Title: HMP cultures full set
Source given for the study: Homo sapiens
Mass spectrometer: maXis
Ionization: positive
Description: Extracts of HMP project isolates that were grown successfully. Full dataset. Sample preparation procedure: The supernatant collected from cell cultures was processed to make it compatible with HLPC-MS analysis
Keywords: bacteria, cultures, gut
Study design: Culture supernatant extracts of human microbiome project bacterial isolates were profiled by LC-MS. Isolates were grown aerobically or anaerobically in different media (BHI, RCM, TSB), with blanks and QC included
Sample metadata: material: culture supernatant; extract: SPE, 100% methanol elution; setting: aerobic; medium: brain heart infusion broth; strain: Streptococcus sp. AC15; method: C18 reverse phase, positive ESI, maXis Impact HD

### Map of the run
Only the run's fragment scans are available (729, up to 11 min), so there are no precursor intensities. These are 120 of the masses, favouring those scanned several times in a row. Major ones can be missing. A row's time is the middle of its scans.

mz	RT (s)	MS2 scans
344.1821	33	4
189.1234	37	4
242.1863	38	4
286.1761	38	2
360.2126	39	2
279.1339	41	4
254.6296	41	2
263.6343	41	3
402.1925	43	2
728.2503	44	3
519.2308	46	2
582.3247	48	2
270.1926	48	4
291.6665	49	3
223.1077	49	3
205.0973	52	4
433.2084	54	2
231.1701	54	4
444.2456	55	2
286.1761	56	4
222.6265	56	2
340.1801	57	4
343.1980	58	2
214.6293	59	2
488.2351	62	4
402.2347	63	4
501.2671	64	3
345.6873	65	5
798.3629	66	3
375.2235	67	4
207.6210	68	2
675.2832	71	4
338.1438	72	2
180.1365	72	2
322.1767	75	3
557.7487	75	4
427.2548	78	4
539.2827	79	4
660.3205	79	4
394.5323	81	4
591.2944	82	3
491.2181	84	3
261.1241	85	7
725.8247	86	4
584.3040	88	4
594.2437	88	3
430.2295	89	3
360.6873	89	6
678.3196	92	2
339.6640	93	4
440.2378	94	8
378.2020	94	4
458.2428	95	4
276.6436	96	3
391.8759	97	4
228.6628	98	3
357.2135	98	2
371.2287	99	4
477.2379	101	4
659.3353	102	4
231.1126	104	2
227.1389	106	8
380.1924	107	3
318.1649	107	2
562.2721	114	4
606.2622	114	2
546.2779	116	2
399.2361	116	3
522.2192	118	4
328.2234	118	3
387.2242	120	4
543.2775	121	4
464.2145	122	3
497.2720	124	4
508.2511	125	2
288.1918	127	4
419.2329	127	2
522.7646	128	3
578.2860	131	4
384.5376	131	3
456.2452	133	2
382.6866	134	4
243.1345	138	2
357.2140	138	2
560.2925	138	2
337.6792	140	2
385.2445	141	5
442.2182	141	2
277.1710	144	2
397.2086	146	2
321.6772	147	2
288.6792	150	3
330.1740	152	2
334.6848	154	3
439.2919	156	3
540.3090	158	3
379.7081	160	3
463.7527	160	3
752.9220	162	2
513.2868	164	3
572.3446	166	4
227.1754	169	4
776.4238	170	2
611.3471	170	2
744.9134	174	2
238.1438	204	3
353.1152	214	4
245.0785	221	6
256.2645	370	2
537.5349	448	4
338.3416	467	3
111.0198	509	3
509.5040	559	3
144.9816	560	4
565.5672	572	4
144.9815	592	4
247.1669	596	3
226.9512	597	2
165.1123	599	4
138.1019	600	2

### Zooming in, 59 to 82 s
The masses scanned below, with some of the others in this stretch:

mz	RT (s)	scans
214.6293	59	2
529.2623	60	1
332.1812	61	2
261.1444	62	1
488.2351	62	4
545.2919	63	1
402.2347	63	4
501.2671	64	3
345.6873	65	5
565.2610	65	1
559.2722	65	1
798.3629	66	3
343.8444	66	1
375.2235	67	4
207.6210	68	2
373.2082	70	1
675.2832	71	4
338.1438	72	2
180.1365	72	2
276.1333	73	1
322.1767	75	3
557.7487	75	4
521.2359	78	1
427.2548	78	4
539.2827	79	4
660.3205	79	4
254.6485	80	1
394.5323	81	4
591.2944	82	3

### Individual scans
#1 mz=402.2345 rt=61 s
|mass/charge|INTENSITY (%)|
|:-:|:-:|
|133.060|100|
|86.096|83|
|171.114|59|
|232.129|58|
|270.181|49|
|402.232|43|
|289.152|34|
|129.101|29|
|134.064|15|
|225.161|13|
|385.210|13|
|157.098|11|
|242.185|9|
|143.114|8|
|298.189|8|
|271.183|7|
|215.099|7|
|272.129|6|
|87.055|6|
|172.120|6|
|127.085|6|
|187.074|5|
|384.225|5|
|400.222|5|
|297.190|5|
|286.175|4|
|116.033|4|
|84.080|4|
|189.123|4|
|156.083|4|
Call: Ion C17H32N5O6+, likely [M+H]+ of C17H31N5O6; structure open. Likely class: Polypeptides.
Peak formulas, by exact mass: 84.080: C5H10N+ | 86.096: C5H12N+ | 87.055: C3H7N2O+ | 116.033: C4H6NO3+ | 129.101: C6H13N2O+ | 133.060: C4H9N2O3+ | 157.098: C7H13N2O2+ | 187.074: C12H11O2+ | 189.123: C8H17N2O3+ | 215.099: C4H15N4O6+ | 232.129: C9H18N3O4+ | 242.185: C12H24N3O2+ | 270.181: C13H24N3O3+ | 286.175: C13H24N3O4+ | 297.190: C14H25N4O3+ | 384.225: C17H30N5O5+ (loss of H2O) | 385.210: C17H29N4O6+ (loss of NH3) | 402.232: C17H32N5O6+ (precursor)
Structure candidates for C17H31N5O6 [M+H]+, most likely first: CCC(C)C(N)C(=O)NCC(=O)NC(C(=O)NC(CC(N)=O)C(=O)O)C(C)C (in silico): 0.07 | CC(C)CC(N)C(=O)NCC(=O)NC(C(=O)NC(CC(N)=O)C(=O)O)C(C)C (in silico): 0.05 | none of these: 0.88

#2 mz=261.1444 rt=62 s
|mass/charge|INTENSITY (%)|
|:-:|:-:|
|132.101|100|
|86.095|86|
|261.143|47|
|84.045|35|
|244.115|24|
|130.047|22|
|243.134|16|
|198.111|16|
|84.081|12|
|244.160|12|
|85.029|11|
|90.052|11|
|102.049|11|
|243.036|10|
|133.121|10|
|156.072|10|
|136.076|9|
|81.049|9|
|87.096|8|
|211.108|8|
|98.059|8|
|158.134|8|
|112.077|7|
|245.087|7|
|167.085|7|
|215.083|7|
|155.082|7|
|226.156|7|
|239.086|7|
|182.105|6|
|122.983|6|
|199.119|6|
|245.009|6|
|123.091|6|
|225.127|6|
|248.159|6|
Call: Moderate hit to gamma-Glutamylleucine, CC(C)CC(NC(=O)CCC(N)C(=O)O)C(=O)O; C11H20N2O5 as [M+H]+. The formula is firmer than the structure. (Organic acids and derivatives > Carboxylic acids and derivatives).
Peak formulas, by exact mass: 84.045: C4H6NO+ | 86.095: C5H12N+ | 132.101: C6H14NO2+ | 198.111: C10H16NO3+ (loss of CH5NO2) | 243.134: C11H19N2O4+ (loss of H2O) | 261.143: C11H21N2O5+ (precursor)

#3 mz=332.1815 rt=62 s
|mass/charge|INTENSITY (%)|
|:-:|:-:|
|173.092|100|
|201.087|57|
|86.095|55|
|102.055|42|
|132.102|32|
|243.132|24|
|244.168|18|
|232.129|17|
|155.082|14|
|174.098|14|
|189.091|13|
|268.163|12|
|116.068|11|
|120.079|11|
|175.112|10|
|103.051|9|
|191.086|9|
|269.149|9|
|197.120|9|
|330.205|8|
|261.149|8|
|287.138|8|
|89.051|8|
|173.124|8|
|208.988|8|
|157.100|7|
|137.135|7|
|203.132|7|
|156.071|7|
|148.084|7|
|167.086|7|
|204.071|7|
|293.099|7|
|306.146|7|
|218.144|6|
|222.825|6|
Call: Ion C14H26N3O6+, likely [M+H]+ of C14H25N3O6; structure open.
Peak formulas, by exact mass: 86.095: C5H12N+ | 102.055: C4H8NO2+ | 103.051: C3H7N2O2+ | 120.079: C8H10N+ | 132.102: C6H14NO2+ | 155.082: C7H11N2O2+ | 157.100: C12H13+ | 167.086: C13H11+ | 173.092: C7H13N2O3+ | 175.112: C12H15O+ | 189.091: C12H13O2+ | 201.087: C8H13N2O4+ | 232.129: C9H18N3O4+ | 243.132: C11H19N2O4+ (loss of C3H7NO2) | 268.163: C13H22N3O3+ (loss of CH2O2 + H2O) | 269.149: C13H21N2O4+ (loss of CH5NO2)

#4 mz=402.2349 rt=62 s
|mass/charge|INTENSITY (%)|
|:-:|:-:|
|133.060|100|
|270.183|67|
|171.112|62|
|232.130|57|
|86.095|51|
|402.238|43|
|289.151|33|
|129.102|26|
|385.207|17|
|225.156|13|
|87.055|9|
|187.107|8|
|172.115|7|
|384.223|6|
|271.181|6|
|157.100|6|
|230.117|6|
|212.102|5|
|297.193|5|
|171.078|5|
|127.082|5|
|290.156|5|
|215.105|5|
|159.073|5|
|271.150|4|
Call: Ion C17H32N5O6+, likely [M+H]+ of C17H31N5O6; structure open. Likely class: Polypeptides.
Peak formulas, by exact mass: 87.055: C3H7N2O+ | 129.102: C6H13N2O+ | 133.060: C4H9N2O3+ | 157.100: C12H13+ | 171.112: C8H15N2O2+ | 187.107: C8H15N2O3+ | 212.102: C9H14N3O3+ | 215.105: C14H15O2+ | 225.156: C7H21N4O4+ | 230.117: C14H16NO2+ | 289.151: C11H21N4O5+ | 384.223: C17H30N5O5+ (loss of H2O) | 385.207: C17H29N4O6+ (loss of NH3)
Structure candidates for C17H31N5O6 [M+H]+, most likely first: CCC(C)C(N)C(=O)NCC(=O)NC(C(=O)NC(CC(N)=O)C(=O)O)C(C)C (in silico): 0.07 | CC(C)CC(N)C(=O)NCC(=O)NC(C(=O)NC(CC(N)=O)C(=O)O)C(C)C (in silico): 0.05 | none of these: 0.88

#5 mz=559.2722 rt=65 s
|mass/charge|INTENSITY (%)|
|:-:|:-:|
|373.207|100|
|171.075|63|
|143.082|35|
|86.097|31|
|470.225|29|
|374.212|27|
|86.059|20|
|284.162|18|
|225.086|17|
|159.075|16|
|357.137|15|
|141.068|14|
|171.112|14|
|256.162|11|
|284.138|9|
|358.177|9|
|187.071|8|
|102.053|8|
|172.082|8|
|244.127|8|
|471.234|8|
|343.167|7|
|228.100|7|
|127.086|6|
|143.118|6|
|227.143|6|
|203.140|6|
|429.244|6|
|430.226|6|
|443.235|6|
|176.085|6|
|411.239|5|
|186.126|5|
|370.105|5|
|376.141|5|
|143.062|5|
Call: Ion C23H39N6O10+, likely [M+H]+ of C23H38N6O10; structure open.
Peak formulas, by exact mass: 86.059: C4H8NO+ | 86.097: C5H12N+ | 127.086: C6H11N2O+ | 143.082: C6H11N2O2+ | 143.118: C7H15N2O+ | 171.075: C7H11N2O3+ | 171.112: C8H15N2O2+ | 172.082: C5H10N5O2+ | 187.071: C7H11N2O4+ | 227.143: C16H19O+ | 228.100: C14H14NO2+ | 244.127: C10H18N3O4+ | 256.162: C7H22N5O5+ | 284.138: C16H18N3O2+ | 470.225: C20H32N5O8+ (loss of C3H7NO2)

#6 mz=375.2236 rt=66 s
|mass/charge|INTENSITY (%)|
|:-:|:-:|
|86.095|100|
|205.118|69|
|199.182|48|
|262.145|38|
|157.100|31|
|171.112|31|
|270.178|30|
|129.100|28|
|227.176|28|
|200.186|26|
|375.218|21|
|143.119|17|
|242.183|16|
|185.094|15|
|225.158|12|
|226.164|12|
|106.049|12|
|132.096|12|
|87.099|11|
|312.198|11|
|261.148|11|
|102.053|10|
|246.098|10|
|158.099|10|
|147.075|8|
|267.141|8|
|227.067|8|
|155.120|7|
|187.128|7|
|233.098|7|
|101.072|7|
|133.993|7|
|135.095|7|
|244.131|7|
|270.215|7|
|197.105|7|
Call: Ion C16H31N4O6+, likely [M+H]+ of C16H30N4O6; structure open. Likely class: Polypeptides.
Peak formulas, by exact mass: 86.095: C5H12N+ | 106.049: C3H8NO3+ | 143.119: C7H15N2O+ | 157.100: C12H13+ | 171.112: C8H15N2O2+ | 205.118: C8H17N2O4+ | 225.158: C12H21N2O2+ | 227.176: C12H23N2O2+ | 246.098: C10H16NO6+ | 261.148: C14H19N3O2+• | 262.145: C15H20NO3+ | 270.215: C14H28N3O2+

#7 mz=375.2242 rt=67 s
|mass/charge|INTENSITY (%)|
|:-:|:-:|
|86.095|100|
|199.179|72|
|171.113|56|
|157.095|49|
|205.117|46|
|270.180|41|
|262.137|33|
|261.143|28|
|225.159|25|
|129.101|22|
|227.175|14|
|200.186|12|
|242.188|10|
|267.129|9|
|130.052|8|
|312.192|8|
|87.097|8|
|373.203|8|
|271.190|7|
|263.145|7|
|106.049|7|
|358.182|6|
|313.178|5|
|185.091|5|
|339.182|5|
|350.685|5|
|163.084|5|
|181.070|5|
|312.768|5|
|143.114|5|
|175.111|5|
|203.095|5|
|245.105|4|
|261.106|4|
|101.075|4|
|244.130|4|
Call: Ion C16H31N4O6+, likely [M+H]+ of C16H30N4O6; structure open. Likely class: Polypeptides.
Peak formulas, by exact mass: 86.095: C5H12N+ | 106.049: C3H8NO3+ | 129.101: C6H13N2O+ | 171.113: C8H15N2O2+ | 175.111: C12H15O+ | 181.070: C6H13O6+ | 185.091: C8H13N2O3+ | 199.179: C11H23N2O+ | 205.117: C8H17N2O4+ | 225.159: C12H21N2O2+ | 227.175: C12H23N2O2+ | 261.106: C10H17N2O6+ | 261.143: C11H21N2O5+ | 262.137: C10H20N3O5+ | 267.129: C8H19N4O6+ | 270.180: C13H24N3O3+ | 312.192: C15H26N3O4+ (loss of CH5NO2)

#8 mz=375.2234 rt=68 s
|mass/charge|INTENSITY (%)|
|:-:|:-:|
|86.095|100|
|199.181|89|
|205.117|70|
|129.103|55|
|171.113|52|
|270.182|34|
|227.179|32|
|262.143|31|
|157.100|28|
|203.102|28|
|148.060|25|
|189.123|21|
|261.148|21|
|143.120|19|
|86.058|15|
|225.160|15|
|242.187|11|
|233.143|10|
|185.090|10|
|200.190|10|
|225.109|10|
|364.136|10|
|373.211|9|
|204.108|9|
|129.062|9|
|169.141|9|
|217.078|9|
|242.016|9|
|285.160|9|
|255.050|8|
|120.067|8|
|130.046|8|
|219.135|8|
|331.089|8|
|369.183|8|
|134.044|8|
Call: Ion C16H31N4O6+, likely [M+H]+ of C16H30N4O6; structure open. Likely class: Polypeptides.
Peak formulas, by exact mass: 86.095: C5H12N+ | 129.103: C6H13N2O+ | 134.044: C4H8NO4+ | 148.060: C5H10NO4+ | 157.100: C12H13+ | 171.113: C8H15N2O2+ | 189.123: C8H17N2O3+ | 199.181: C11H23N2O+ | 203.102: C8H15N2O4+ | 205.117: C8H17N2O4+ | 225.160: C12H21N2O2+ | 261.148: C14H19N3O2+• | 262.143: C15H20NO3+

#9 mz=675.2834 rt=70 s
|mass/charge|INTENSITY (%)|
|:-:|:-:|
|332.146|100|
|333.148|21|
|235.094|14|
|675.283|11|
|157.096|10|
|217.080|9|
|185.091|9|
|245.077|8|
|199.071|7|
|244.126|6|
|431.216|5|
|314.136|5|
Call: Ion C27H43N6O14+, likely [M+H]+ of C27H42N6O14; structure open.
Peak formulas, by exact mass: 157.096: C7H13N2O2+ | 185.091: C8H13N2O3+ | 675.283: C27H43N6O14+ (precursor)

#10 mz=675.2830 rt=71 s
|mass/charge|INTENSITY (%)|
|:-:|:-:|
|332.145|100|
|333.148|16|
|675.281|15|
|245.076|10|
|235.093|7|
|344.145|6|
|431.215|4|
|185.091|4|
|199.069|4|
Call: Ion C27H43N6O14+, likely [M+H]+ of C27H42N6O14; structure open. Likely class: Polypeptides.
Peak formulas, by exact mass: 185.091: C8H13N2O3+ | 344.145: C14H22N3O7+ | 675.281: C27H43N6O14+ (precursor)

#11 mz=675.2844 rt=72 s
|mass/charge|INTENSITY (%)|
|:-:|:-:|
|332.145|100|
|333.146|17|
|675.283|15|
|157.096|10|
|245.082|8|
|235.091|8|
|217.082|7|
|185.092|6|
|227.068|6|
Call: Composition C27H43N6O14+; not identified further. Likely class: Polypeptides.
Peak formulas, by exact mass: 157.096: C7H13N2O2+ | 185.092: C8H13N2O3+ | 332.145: C13H22N3O7+ | 675.283: C27H43N6O14+ (precursor)

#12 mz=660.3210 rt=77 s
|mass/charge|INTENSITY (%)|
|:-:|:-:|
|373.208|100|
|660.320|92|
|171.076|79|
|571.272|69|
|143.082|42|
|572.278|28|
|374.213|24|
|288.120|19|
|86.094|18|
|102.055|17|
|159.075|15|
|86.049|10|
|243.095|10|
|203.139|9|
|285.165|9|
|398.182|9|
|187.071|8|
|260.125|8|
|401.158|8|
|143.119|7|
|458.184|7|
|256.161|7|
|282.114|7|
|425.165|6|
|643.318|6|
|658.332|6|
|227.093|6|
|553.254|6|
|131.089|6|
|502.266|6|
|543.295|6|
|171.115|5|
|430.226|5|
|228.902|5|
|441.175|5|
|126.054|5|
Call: Ion C27H46N7O12+, likely [M+H]+ of C27H45N7O12; structure open.
Peak formulas, by exact mass: 102.055: C4H8NO2+ | 143.082: C6H11N2O2+ | 159.075: C6H11N2O3+ | 171.076: C7H11N2O3+ | 171.115: C13H15+ | 203.139: C9H19N2O3+ | 256.161: C7H22N5O5+ | 398.182: C19H28NO8+ | 401.158: C11H25N6O10+ | 571.272: C24H39N6O10+ (loss of C3H7NO2) | 660.320: C27H46N7O12+ (precursor)

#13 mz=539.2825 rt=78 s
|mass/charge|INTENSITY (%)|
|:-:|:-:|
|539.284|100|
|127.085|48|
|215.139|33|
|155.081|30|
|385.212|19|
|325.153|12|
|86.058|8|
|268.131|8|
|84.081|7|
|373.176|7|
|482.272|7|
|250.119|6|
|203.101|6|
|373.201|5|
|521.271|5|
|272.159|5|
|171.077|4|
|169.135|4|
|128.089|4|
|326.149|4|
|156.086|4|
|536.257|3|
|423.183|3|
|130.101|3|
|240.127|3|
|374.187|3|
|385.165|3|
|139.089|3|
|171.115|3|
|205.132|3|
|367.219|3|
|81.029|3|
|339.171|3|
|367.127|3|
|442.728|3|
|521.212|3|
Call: Ion C24H39N6O8+, likely [M+H]+ of C24H38N6O8; structure open. Likely class: Polypeptides.
Peak formulas, by exact mass: 84.081: C5H10N+ | 155.081: C7H11N2O2+ | 203.101: C8H15N2O4+ | 215.139: C10H19N2O3+ | 272.159: C12H22N3O4+ | 325.153: C16H23NO6+• | 367.219: C14H31N4O7+ | 373.176: C20H25N2O5+ | 374.187: C23H24N3O2+ | 385.212: C22H29N2O4+ | 423.183: C19H27N4O7+ | 482.272: C23H38N4O7+• | 521.271: C24H37N6O7+ (loss of H2O) | 539.284: C24H39N6O8+ (precursor)
Structure candidates for C24H38N6O8 [M+H]+, most likely first: CC(C)C(NC(=O)C1CCCN1C(=O)CNC(=O)C1CC(O)CN1C(=O)C1CCCN1C(=O)CN)C(=O)O (in silico): 0.20 | none of these: 0.80

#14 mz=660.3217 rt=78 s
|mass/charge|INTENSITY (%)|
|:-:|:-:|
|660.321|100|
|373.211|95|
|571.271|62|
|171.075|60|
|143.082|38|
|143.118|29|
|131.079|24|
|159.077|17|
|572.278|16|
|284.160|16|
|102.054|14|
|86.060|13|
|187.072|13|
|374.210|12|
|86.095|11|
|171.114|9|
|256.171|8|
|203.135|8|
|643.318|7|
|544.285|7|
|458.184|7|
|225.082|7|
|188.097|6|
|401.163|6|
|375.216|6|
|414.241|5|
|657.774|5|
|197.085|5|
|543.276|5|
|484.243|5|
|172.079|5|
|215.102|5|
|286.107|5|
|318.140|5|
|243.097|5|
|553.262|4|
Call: Ion C27H46N7O12+, likely [M+H]+ of C27H45N7O12; structure open.
Peak formulas, by exact mass: 86.060: C4H8NO+ | 102.054: C4H8NO2+ | 143.082: C6H11N2O2+ | 143.118: C7H15N2O+ | 159.077: C6H11N2O3+ | 171.075: C7H11N2O3+ | 215.102: C9H15N2O4+ | 225.082: C5H13N4O6+ | 373.211: C21H29N2O4+ | 414.241: C16H36N3O9+ | 543.276: C23H39N6O9+ | 553.262: C24H37N6O9+ | 571.271: C24H39N6O10+ (loss of C3H7NO2) | 660.321: C27H46N7O12+ (precursor)

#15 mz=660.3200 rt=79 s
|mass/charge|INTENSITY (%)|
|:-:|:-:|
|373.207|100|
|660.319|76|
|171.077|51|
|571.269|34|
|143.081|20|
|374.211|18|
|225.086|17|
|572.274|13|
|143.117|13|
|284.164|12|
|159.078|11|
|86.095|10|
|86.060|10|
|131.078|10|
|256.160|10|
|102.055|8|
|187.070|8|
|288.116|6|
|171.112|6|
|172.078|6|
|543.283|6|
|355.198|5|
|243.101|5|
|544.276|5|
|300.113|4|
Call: Ion C27H46N7O12+, likely [M+H]+ of C27H45N7O12; structure open.
Peak formulas, by exact mass: 86.060: C4H8NO+ | 86.095: C5H12N+ | 102.055: C4H8NO2+ | 143.081: C6H11N2O2+ | 143.117: C7H15N2O+ | 159.078: C9H9N3+• | 171.077: C7H11N2O3+ | 171.112: C8H15N2O2+ | 187.070: C7H11N2O4+ | 243.101: C15H15O3+ | 256.160: C7H22N5O5+ | 284.164: C18H22NO2+ | 543.283: C21H43N4O12+ | 571.269: C24H39N6O10+ (loss of C3H7NO2) | 660.319: C27H46N7O12+ (precursor)

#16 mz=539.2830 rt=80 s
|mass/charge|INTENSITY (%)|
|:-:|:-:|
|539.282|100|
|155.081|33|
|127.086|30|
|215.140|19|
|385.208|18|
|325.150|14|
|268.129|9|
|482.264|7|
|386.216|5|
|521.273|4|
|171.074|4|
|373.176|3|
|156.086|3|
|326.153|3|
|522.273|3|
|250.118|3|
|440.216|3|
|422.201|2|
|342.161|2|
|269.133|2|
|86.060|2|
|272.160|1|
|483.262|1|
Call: Ion C24H39N6O8+, likely [M+H]+ of C24H38N6O8; structure open. Likely class: Polypeptides.
Peak formulas, by exact mass: 86.060: C4H8NO+ | 127.086: C6H11N2O+ | 155.081: C7H11N2O2+ | 171.074: C5H9N5O2+• | 215.140: C10H19N2O3+ | 250.118: C12H16N3O3+ | 268.129: C12H18N3O4+ | 272.160: C12H22N3O4+ | 325.150: C14H21N4O5+ | 342.161: C10H24N5O8+ | 373.176: C20H25N2O5+ | 385.208: C17H29N4O6+ | 422.201: C19H28N5O6+ | 521.273: C24H37N6O7+ (loss of H2O)
Structure candidates for C24H38N6O8 [M+H]+, most likely first: CC(C)C(NC(=O)C1CCCN1C(=O)CNC(=O)C1CC(O)CN1C(=O)C1CCCN1C(=O)CN)C(=O)O (in silico): 0.21 | none of these: 0.79

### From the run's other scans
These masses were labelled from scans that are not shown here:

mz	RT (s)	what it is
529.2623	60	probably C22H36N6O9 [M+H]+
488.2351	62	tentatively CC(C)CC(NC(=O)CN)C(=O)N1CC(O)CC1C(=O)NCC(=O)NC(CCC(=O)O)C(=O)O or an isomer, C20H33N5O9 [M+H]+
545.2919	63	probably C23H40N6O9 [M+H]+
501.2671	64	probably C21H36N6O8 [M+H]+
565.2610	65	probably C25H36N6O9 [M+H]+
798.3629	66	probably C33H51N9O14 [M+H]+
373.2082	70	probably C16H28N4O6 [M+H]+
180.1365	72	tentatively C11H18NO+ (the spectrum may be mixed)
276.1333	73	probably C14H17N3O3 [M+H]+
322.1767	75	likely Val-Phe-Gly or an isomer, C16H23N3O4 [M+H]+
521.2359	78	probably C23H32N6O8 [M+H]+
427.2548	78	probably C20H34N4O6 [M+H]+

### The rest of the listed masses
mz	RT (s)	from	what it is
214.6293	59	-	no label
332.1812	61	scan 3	probably C14H25N3O6 [M+H]+
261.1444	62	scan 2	tentatively gamma-Glutamylleucine or an isomer, C11H20N2O5 [M+H]+
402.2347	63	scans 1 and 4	probably C17H31N5O6 [M+H]+
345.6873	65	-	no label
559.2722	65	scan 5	probably C23H38N6O10 [M+H]+
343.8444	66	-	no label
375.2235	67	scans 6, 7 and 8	probably C16H30N4O6 [M+H]+
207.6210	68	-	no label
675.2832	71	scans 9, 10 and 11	probably C27H42N6O14 [M+H]+
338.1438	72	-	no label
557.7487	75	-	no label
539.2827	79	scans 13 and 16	probably C24H38N6O8 [M+H]+
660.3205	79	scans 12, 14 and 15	probably C27H45N7O12 [M+H]+
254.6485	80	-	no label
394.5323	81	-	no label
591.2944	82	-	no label